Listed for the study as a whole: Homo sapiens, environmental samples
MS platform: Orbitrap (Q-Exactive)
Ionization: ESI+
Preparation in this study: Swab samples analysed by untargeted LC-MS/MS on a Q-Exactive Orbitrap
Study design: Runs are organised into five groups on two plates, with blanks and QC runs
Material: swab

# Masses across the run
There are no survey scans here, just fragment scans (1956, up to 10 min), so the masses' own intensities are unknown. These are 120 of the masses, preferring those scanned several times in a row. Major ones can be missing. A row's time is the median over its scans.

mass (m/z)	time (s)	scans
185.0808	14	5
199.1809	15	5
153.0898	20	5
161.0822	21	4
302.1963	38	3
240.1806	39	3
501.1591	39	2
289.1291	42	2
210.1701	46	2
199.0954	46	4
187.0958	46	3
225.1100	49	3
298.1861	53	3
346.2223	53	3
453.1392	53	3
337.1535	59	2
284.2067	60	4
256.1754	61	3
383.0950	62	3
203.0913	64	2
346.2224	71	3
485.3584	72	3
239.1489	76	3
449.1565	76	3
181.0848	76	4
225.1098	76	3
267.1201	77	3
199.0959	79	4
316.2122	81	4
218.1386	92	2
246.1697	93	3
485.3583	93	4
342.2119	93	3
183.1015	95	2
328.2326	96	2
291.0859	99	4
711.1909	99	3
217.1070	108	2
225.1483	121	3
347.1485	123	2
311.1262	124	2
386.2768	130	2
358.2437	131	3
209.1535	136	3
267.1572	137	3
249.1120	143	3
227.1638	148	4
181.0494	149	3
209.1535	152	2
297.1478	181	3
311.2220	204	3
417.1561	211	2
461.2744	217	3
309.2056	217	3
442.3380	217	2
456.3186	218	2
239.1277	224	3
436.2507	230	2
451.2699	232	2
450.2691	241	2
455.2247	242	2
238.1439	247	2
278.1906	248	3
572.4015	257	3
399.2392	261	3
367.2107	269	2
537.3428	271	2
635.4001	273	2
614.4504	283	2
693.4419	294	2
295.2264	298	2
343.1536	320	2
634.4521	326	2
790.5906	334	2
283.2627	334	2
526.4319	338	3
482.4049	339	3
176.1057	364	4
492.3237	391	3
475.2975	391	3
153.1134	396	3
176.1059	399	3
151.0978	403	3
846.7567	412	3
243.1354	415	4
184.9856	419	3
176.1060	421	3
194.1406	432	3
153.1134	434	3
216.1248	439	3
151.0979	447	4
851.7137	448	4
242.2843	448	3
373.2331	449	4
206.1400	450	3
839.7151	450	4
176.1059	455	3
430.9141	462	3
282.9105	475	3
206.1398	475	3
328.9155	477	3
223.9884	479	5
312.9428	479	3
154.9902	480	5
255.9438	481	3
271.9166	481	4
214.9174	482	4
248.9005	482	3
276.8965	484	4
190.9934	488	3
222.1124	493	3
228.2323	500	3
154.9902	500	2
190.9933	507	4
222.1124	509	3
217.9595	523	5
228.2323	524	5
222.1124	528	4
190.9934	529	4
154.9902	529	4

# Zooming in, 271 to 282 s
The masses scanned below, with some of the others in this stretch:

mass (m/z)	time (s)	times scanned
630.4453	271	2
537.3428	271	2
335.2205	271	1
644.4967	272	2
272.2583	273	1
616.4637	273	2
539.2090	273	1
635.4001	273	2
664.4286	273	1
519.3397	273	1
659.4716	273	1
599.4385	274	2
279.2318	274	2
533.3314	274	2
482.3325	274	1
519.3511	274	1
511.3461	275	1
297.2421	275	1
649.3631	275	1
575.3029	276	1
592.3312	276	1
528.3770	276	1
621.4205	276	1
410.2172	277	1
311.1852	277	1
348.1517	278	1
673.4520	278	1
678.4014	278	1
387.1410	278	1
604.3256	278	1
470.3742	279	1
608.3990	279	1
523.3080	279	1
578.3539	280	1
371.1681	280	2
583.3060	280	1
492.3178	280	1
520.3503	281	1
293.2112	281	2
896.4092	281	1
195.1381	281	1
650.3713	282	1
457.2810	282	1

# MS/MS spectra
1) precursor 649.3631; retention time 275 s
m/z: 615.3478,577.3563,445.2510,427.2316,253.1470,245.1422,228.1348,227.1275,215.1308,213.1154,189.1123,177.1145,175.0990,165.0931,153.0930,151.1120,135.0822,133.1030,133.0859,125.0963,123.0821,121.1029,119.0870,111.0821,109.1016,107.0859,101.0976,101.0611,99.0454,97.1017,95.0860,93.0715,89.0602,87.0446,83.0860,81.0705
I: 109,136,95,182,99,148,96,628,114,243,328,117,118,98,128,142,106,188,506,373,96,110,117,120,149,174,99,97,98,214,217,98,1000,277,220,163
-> Small ions: 151.1120 C10H15O+, 125.0963 C8H13O+, 109.1016 C8H13+, 107.0859 C8H11+, 97.1017 C7H13+, 95.0860 C7H11+, 89.0602 C4H9O2+, 87.0446 C4H7O2+, 83.0860 C6H11+, 81.0705 C6H9+. Often a marker: 89.0602 (polyethylene glycol unit); isomers are possible. Formula: undetermined. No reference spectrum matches.

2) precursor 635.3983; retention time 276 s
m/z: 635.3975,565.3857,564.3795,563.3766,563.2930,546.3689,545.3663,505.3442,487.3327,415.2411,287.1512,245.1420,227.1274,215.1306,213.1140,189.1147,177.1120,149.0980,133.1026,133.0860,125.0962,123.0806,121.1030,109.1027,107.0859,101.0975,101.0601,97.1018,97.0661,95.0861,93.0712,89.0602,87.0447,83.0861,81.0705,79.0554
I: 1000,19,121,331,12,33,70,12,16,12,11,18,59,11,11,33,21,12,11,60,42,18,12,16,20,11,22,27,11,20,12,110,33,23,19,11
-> Ion formula probably C30H60NaO12+. This ion alone may not settle the call.
Assigned peaks: 81.0705 C6H9+ | 83.0861 C6H11+ | 87.0447 C4H7O2+ | 89.0602 C4H9O2+ | 95.0861 C7H11+ | 97.1018 C7H13+ | 101.0601 C5H9O2+ | 107.0859 C8H11+ | 123.0806 C8H11O+ | 125.0962 C8H13O+ | 177.1120 C8H17O4+ | 227.1274 C12H19O4+ | 545.3663 C27H54NaO9+ (loss of C3H6O3) | 563.3766 C27H56NaO10+ (loss of C3H4O2) | 635.3975 C30H60NaO12+ precursor

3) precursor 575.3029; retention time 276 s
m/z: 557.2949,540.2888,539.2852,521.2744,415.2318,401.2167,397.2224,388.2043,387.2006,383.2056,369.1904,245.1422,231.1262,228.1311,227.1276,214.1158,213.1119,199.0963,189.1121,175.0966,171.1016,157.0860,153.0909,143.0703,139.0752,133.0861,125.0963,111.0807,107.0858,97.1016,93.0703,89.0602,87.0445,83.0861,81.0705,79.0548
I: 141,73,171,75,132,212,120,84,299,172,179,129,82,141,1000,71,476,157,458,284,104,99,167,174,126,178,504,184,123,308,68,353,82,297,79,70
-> Ion formula probably C28H47O12+.
Assigned peaks: 79.0548 C6H7+ | 81.0705 C6H9+ | 83.0861 C6H11+ | 87.0445 C4H7O2+ | 89.0602 C4H9O2+ | 93.0703 C7H9+ | 97.1016 C7H13+ | 107.0858 C8H11+ | 111.0807 C7H11O+ | 125.0963 C8H13O+ | 139.0752 C8H11O2+ | 143.0703 C7H11O3+ | 153.0909 C9H13O2+ | 157.0860 C8H13O3+ | 171.1016 C9H15O3+ | 175.0966 C8H15O4+ | 189.1121 C9H17O4+ | 199.0963 C10H15O4+ | 213.1119 C11H17O4+ | 227.1276 C12H19O4+ | 369.1904 C19H29O7+ | 383.2056 C20H31O7+ | 387.2006 C19H31O8+ | 397.2224 C21H33O7+ | 401.2167 C20H33O8+ | 415.2318 C21H35O8+ | 521.2744 C28H41O9+ (loss of 3 H2O) | 539.2852 C28H43O10+ (loss of 2 H2O) | 557.2949 C28H45O11+ (loss of H2O)

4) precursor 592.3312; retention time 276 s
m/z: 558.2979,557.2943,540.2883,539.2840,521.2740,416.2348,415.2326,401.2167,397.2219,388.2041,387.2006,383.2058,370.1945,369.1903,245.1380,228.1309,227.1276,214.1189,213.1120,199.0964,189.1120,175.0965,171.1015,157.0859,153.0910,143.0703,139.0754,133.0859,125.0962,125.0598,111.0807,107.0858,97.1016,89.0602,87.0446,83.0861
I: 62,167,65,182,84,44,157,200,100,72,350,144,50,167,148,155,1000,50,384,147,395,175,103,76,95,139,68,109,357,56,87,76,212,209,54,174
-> Ion formula probably C28H50NO12+.
Assigned peaks: 83.0861 C6H11+ | 87.0446 C4H7O2+ | 89.0602 C4H9O2+ | 97.1016 C7H13+ | 107.0858 C8H11+ | 111.0807 C7H11O+ | 125.0598 C7H9O2+ | 125.0962 C8H13O+ | 139.0754 C8H11O2+ | 143.0703 C7H11O3+ | 153.0910 C9H13O2+ | 157.0859 C8H13O3+ | 171.1015 C9H15O3+ | 175.0965 C8H15O4+ | 189.1120 C9H17O4+ | 199.0964 C10H15O4+ | 213.1120 C11H17O4+ | 227.1276 C12H19O4+ | 245.1380 C12H21O5+ | 369.1903 C19H29O7+ | 383.2058 C20H31O7+ | 387.2006 C19H31O8+ | 397.2219 C21H33O7+ | 401.2167 C20H33O8+ | 415.2326 C21H35O8+ | 521.2740 C28H41O9+ | 539.2840 C28H43O10+ (loss of 2 H2O + NH3) | 557.2943 C28H45O11+ (loss of H2O + NH3)

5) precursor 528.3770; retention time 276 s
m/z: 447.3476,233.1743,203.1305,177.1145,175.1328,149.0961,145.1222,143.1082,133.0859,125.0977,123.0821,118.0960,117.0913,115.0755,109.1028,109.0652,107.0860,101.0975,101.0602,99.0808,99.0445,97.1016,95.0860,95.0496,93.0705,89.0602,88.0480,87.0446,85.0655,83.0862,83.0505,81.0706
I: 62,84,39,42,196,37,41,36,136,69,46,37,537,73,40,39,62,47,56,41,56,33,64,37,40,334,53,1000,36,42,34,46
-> Small ions: 117.0913 C6H13O2+, 115.0755 C6H11O2+, 107.0860 C8H11+, 101.0602 C5H9O2+, 99.0445 C5H7O2+, 95.0860 C7H11+, 89.0602 C4H9O2+, 87.0446 C4H7O2+. Often a marker: 89.0602 (polyethylene glycol unit); isomers are possible. Formula: undetermined. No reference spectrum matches.

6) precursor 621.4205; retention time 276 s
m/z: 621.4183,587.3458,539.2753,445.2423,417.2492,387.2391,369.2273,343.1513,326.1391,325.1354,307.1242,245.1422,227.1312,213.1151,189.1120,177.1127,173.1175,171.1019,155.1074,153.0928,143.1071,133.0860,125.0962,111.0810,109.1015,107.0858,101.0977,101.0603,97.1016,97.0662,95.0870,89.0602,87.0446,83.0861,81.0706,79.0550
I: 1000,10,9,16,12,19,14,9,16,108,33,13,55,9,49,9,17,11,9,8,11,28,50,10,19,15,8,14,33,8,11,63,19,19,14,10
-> Ion formula probably C30H62NaO11+. Likely class: Organooxygen compounds. This ion alone may not settle the call.
Assigned peaks: 79.0550 C6H7+ | 81.0706 C6H9+ | 83.0861 C6H11+ | 87.0446 C4H7O2+ | 89.0602 C4H9O2+ | 97.1016 C7H13+ | 101.0603 C5H9O2+ | 107.0858 C8H11+ | 109.1015 C8H13+ | 111.0810 C7H11O+ | 125.0962 C8H13O+ | 143.1071 C8H15O2+ | 155.1074 C9H15O2+ | 171.1019 C9H15O3+ | 173.1175 C9H17O3+ | 177.1127 C8H17O4+ | 189.1120 C9H17O4+ | 621.4183 C30H62NaO11+ precursor

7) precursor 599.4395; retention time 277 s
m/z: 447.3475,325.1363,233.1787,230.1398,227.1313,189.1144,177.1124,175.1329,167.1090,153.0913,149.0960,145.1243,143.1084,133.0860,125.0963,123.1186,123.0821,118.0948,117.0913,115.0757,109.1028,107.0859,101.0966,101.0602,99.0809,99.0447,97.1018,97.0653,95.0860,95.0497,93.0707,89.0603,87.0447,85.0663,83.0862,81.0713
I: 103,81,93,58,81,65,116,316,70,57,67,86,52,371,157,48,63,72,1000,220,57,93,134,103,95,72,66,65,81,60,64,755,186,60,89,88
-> [M+H]+ of C30H62O11; a weak lead is PPG (10), CC(O)COC(C)COC(C)COC(C)COC(C)COC(C)COC(C)COC(C)COC(C)COC(C)CO or something close to it.
Ranked candidates for C30H62O11 [M+H]+: 29% PPG (10), CC(O)COC(C)COC(C)COC(C)COC(C)COC(C)COC(C)COC(C)COC(C)COC(C)CO | 71% something else
Assigned peaks: 83.0862 C6H11+ | 87.0447 C4H7O2+ | 89.0603 C4H9O2+ | 93.0707 C7H9+ | 95.0497 C6H7O+ | 95.0860 C7H11+ | 97.0653 C6H9O+ | 97.1018 C7H13+ | 99.0447 C5H7O2+ | 99.0809 C6H11O+ | 101.0602 C5H9O2+ | 101.0966 C6H13O+ | 107.0859 C8H11+ | 115.0757 C6H11O2+ | 117.0913 C6H13O2+ | 125.0963 C8H13O+ | 149.0960 C10H13O+ | 153.0913 C9H13O2+ | 175.1329 C9H19O3+ | 177.1124 C8H17O4+

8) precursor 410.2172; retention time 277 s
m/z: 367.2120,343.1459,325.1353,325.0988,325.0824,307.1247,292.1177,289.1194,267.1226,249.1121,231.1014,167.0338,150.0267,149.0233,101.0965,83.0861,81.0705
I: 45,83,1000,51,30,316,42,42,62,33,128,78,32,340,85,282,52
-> Reads as metal adduct ion.

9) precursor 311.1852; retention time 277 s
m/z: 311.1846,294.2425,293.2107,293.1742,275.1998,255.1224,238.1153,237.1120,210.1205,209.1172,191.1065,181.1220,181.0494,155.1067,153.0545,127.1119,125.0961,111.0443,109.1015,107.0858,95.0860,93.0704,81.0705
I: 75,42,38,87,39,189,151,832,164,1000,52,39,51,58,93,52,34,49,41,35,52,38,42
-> Likely formula C17H26O5 ([M+H]+, ion C17H27O5+).
Assigned peaks: 81.0705 C6H9+ | 95.0860 C7H11+ | 109.1015 C8H13+ | 111.0443 C6H7O2+ | 127.1119 C8H15O+ | 153.0545 C8H9O3+ | 155.1067 C9H15O2+ | 181.0494 C9H9O4+ | 191.1065 C12H15O2+ | 209.1172 C12H17O3+ | 237.1120 C13H17O4+ (loss of C4H10O) | 255.1224 C13H19O5+ (loss of C4H8) | 293.1742 C17H25O4+ (loss of H2O) | 311.1846 C17H27O5+ precursor

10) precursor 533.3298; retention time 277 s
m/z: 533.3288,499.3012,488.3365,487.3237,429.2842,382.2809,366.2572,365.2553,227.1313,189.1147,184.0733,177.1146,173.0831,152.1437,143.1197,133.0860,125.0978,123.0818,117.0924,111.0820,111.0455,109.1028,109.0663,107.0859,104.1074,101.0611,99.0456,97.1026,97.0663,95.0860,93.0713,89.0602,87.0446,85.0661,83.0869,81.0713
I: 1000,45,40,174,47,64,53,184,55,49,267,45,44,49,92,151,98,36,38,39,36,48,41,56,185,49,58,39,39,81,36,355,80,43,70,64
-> Small ions: 152.1437 C10H18N+, 107.0859 C8H11+, 104.1074 C5H14NO+, 95.0860 C7H11+, 89.0602 C4H9O2+, 87.0446 C4H7O2+. Often a marker: 104.1074 (choline), 89.0602 (polyethylene glycol unit); isomers are possible. Formula: undetermined. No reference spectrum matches.

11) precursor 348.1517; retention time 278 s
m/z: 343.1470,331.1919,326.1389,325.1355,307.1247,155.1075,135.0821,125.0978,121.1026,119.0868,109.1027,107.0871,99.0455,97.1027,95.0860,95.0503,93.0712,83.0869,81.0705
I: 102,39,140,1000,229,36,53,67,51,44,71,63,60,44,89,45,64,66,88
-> Small ions: 95.0860 C7H11+, 81.0705 C6H9+. Formula: undetermined. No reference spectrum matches.

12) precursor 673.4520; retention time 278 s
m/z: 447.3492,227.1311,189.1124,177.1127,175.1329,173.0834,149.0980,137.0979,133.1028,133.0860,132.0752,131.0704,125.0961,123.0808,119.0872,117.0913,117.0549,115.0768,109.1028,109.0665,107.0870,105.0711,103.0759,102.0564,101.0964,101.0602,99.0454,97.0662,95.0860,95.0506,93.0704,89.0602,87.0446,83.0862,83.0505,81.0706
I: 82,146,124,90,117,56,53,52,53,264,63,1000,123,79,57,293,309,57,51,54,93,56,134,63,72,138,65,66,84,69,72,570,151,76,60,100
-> Tentative formulas, best first: C36H65O11+ 0.77. The first would be C36H64O11 as [M+H]+. Assuming C36H65O11+: fragments: 447.3492 C28H47O4+, 189.1124 C9H17O4+, 177.1127 C8H17O4+, 175.1329 C9H19O3+, 131.0704 C6H11O3+, 125.0961 C8H13O+, 123.0808 C8H11O+, 117.0913 C6H13O2+, 117.0549 C5H9O3+, 103.0759 C5H11O2+, 101.0964 C6H13O+, 101.0602 C5H9O2+, 95.0860 C7H11+, 93.0704 C7H9+, 89.0602 C4H9O2+, 87.0446 C4H7O2+, 83.0862 C6H11+, 81.0706 C6H9+. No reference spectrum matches.

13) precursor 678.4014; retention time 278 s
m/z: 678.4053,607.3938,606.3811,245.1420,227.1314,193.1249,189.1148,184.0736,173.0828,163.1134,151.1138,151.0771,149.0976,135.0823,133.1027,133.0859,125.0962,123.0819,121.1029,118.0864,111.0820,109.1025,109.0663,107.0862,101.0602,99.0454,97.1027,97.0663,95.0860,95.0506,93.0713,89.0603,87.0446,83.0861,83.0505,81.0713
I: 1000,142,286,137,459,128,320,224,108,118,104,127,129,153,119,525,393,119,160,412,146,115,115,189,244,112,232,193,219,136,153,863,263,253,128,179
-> Small ions: 125.0962 C8H13O+, 118.0864 C5H12NO2+, 107.0862 C8H11+, 101.0602 C5H9O2+, 95.0860 C7H11+, 89.0603 C4H9O2+, 87.0446 C4H7O2+, 83.0861 C6H11+. Often a marker: 89.0603 (polyethylene glycol unit); isomers are possible. Formula: undetermined. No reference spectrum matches.

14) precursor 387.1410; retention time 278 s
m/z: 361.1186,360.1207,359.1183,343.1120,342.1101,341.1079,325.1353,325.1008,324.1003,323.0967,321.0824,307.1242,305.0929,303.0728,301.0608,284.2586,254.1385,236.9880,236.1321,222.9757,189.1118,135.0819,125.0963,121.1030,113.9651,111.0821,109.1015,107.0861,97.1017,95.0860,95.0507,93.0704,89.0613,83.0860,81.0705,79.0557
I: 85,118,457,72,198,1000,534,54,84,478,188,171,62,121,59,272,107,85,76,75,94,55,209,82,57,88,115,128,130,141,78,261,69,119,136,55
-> Small ions: 125.0963 C8H13O+, 109.1015 C8H13+, 107.0861 C8H11+, 97.1017 C7H13+, 95.0860 C7H11+, 93.0704 C7H9+, 83.0860 C6H11+, 81.0705 C6H9+. Formula: undetermined. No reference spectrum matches.

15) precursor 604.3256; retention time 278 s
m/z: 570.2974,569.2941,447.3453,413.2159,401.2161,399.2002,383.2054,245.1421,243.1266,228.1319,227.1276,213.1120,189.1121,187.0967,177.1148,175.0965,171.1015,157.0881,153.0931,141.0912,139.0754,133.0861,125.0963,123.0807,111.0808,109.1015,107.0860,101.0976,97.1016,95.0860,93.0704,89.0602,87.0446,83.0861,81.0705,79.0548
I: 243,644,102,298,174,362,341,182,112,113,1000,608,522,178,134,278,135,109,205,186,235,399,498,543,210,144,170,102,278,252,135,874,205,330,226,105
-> Small ions: 141.0912 C8H13O2+, 125.0963 C8H13O+, 123.0807 C8H11O+, 111.0808 C7H11O+, 109.1015 C8H13+, 107.0860 C8H11+, 97.1016 C7H13+, 95.0860 C7H11+, 93.0704 C7H9+, 89.0602 C4H9O2+, 87.0446 C4H7O2+, 83.0861 C6H11+, 81.0705 C6H9+, 79.0548 C6H7+. Often a marker: 89.0602 (polyethylene glycol unit); isomers are possible. Formula: undetermined. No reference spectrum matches.

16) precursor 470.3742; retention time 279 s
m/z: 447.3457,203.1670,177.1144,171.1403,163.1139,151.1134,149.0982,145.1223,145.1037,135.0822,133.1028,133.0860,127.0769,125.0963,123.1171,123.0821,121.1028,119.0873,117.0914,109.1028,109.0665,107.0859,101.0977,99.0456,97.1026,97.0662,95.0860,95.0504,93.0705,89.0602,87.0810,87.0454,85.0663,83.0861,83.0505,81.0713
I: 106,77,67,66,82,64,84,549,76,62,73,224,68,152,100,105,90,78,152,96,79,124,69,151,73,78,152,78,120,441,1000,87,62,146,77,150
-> Small ions: 145.1223 C8H17O2+, 125.0963 C8H13O+, 123.1171 C9H15+, 117.0914 C6H13O2+, 107.0859 C8H11+, 95.0860 C7H11+, 93.0705 C7H9+, 89.0602 C4H9O2+, 87.0810 C5H11O+, 83.0861 C6H11+. Often a marker: 89.0602 (polyethylene glycol unit); isomers are possible. Formula: undetermined. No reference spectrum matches.

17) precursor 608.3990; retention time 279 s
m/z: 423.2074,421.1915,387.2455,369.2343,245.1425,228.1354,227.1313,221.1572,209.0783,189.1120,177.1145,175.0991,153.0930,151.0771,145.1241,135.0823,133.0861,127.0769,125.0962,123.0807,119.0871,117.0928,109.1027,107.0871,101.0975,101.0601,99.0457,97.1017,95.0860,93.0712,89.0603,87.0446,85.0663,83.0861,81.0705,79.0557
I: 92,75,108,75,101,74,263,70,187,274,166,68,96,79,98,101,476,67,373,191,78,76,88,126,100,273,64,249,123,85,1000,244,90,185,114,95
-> Small ions: 125.0962 C8H13O+, 123.0807 C8H11O+, 101.0601 C5H9O2+, 97.1017 C7H13+, 95.0860 C7H11+, 89.0603 C4H9O2+, 87.0446 C4H7O2+, 83.0861 C6H11+, 81.0705 C6H9+. Often a marker: 89.0603 (polyethylene glycol unit); isomers are possible. Formula: undetermined. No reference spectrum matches.

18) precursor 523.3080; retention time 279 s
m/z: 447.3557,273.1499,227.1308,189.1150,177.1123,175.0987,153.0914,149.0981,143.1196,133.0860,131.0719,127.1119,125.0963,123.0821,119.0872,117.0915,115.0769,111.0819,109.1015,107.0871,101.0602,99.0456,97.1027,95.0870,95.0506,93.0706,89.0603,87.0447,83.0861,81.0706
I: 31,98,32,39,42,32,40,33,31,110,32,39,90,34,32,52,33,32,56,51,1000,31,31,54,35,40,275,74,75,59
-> Small ions: 125.0963 C8H13O+, 117.0915 C6H13O2+, 109.1015 C8H13+, 101.0602 C5H9O2+, 89.0603 C4H9O2+, 87.0447 C4H7O2+, 83.0861 C6H11+, 81.0706 C6H9+. Often a marker: 89.0603 (polyethylene glycol unit); isomers are possible. Formula: undetermined. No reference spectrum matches.

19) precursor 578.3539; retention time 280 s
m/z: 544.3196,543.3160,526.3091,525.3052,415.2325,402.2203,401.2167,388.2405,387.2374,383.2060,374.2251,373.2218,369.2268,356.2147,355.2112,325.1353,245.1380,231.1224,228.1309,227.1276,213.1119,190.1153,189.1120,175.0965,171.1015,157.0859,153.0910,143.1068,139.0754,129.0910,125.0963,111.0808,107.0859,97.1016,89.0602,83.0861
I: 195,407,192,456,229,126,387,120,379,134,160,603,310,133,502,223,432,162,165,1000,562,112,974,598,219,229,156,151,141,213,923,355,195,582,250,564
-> Ion formula probably C28H52NO11+.
Assigned peaks: 83.0861 C6H11+ | 89.0602 C4H9O2+ | 97.1016 C7H13+ | 107.0859 C8H11+ | 111.0808 C7H11O+ | 125.0963 C8H13O+ | 129.0910 C7H13O2+ | 139.0754 C8H11O2+ | 143.1068 C8H15O2+ | 153.0910 C9H13O2+ | 157.0859 C8H13O3+ | 171.1015 C9H15O3+ | 175.0965 C8H15O4+ | 189.1120 C9H17O4+ | 213.1119 C11H17O4+ | 227.1276 C12H19O4+ | 231.1224 C11H19O5+ | 245.1380 C12H21O5+ | 355.2112 C19H31O6+ | 369.2268 C20H33O6+ | 373.2218 C19H33O7+ | 387.2374 C20H35O7+ | 401.2167 C20H33O8+ | 415.2325 C21H35O8+ | 525.3052 C28H45O9+ (loss of 2 H2O + NH3) | 543.3160 C28H47O10+ (loss of H2O + NH3)

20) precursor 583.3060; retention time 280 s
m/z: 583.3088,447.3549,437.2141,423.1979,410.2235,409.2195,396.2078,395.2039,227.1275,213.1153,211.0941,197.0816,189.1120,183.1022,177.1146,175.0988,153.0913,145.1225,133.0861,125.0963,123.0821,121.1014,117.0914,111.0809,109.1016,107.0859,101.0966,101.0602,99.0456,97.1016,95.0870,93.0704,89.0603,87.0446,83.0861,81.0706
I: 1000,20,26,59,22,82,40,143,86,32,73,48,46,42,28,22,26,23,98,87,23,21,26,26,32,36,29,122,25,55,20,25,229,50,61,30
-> Ion formula probably C28H48NaO11+. This scan alone may not settle the call.
Assigned peaks: 81.0706 C6H9+ | 83.0861 C6H11+ | 87.0446 C4H7O2+ | 89.0603 C4H9O2+ | 93.0704 C7H9+ | 97.1016 C7H13+ | 101.0602 C5H9O2+ | 101.0966 C6H13O+ | 107.0859 C8H11+ | 109.1016 C8H13+ | 111.0809 C7H11O+ | 117.0914 C6H13O2+ | 121.1014 C9H13+ | 125.0963 C8H13O+ | 145.1225 C8H17O2+ | 153.0913 C9H13O2+ | 183.1022 C10H15O3+ | 189.1120 C9H17O4+ | 197.0816 C10H13O4+ | 211.0941 C9H16NaO4+ | 227.1275 C12H19O4+ | 395.2039 C19H32NaO7+ | 409.2195 C20H34NaO7+ | 437.2141 C21H34NaO8+ | 583.3088 C28H48NaO11+ precursor

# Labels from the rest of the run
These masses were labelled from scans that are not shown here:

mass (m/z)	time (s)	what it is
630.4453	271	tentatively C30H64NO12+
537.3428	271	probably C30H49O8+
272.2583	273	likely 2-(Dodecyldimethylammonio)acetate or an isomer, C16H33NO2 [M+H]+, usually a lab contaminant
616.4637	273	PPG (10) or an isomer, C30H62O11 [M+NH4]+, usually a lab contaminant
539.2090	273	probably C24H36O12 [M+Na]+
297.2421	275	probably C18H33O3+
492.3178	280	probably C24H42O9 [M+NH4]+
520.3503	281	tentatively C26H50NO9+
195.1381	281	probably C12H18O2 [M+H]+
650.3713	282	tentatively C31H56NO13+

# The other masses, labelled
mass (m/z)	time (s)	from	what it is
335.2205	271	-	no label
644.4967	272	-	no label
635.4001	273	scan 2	tentatively C30H60NaO12+
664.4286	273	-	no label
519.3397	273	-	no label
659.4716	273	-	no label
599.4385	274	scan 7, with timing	probably [M+H]+ of the molecule that gives 616.4637 (PPG (10) or an isomer), usually a lab contaminant
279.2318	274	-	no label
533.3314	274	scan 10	no label
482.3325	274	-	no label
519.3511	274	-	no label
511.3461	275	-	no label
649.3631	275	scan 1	no label
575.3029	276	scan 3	tentatively C28H47O12+
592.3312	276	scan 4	tentatively C28H50NO12+
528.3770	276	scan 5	no label
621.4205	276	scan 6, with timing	probably [M+Na]+ of the molecule that gives 616.4637 (PPG (10) or an isomer), usually a lab contaminant
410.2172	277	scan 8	probably a metal adduct ion
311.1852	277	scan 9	probably C17H26O5 [M+H]+
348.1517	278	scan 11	no label
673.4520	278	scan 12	no label
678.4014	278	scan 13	no label
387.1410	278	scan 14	no label
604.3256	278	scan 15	no label
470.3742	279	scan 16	no label
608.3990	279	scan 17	no label
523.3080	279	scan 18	no label
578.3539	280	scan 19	tentatively C28H52NO11+
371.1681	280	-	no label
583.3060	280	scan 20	tentatively C28H48NaO11+
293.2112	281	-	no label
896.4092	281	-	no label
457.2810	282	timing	probably [M+H-H2O]+ of the molecule that gives 492.3178 (C24H42O9)

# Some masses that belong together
- At 273 s, 3 masses probably come from one molecule, PPG (10) or an isomer (C30H62O11), usually a lab contaminant: 616.4637 [M+NH4]+, 599.4385 [M+H]+ and 621.4205 [M+Na]+.
- At 280 s, 2 masses probably come from one molecule, C24H42O9: 492.3178 [M+NH4]+ and 457.2810 [M+H-H2O]+.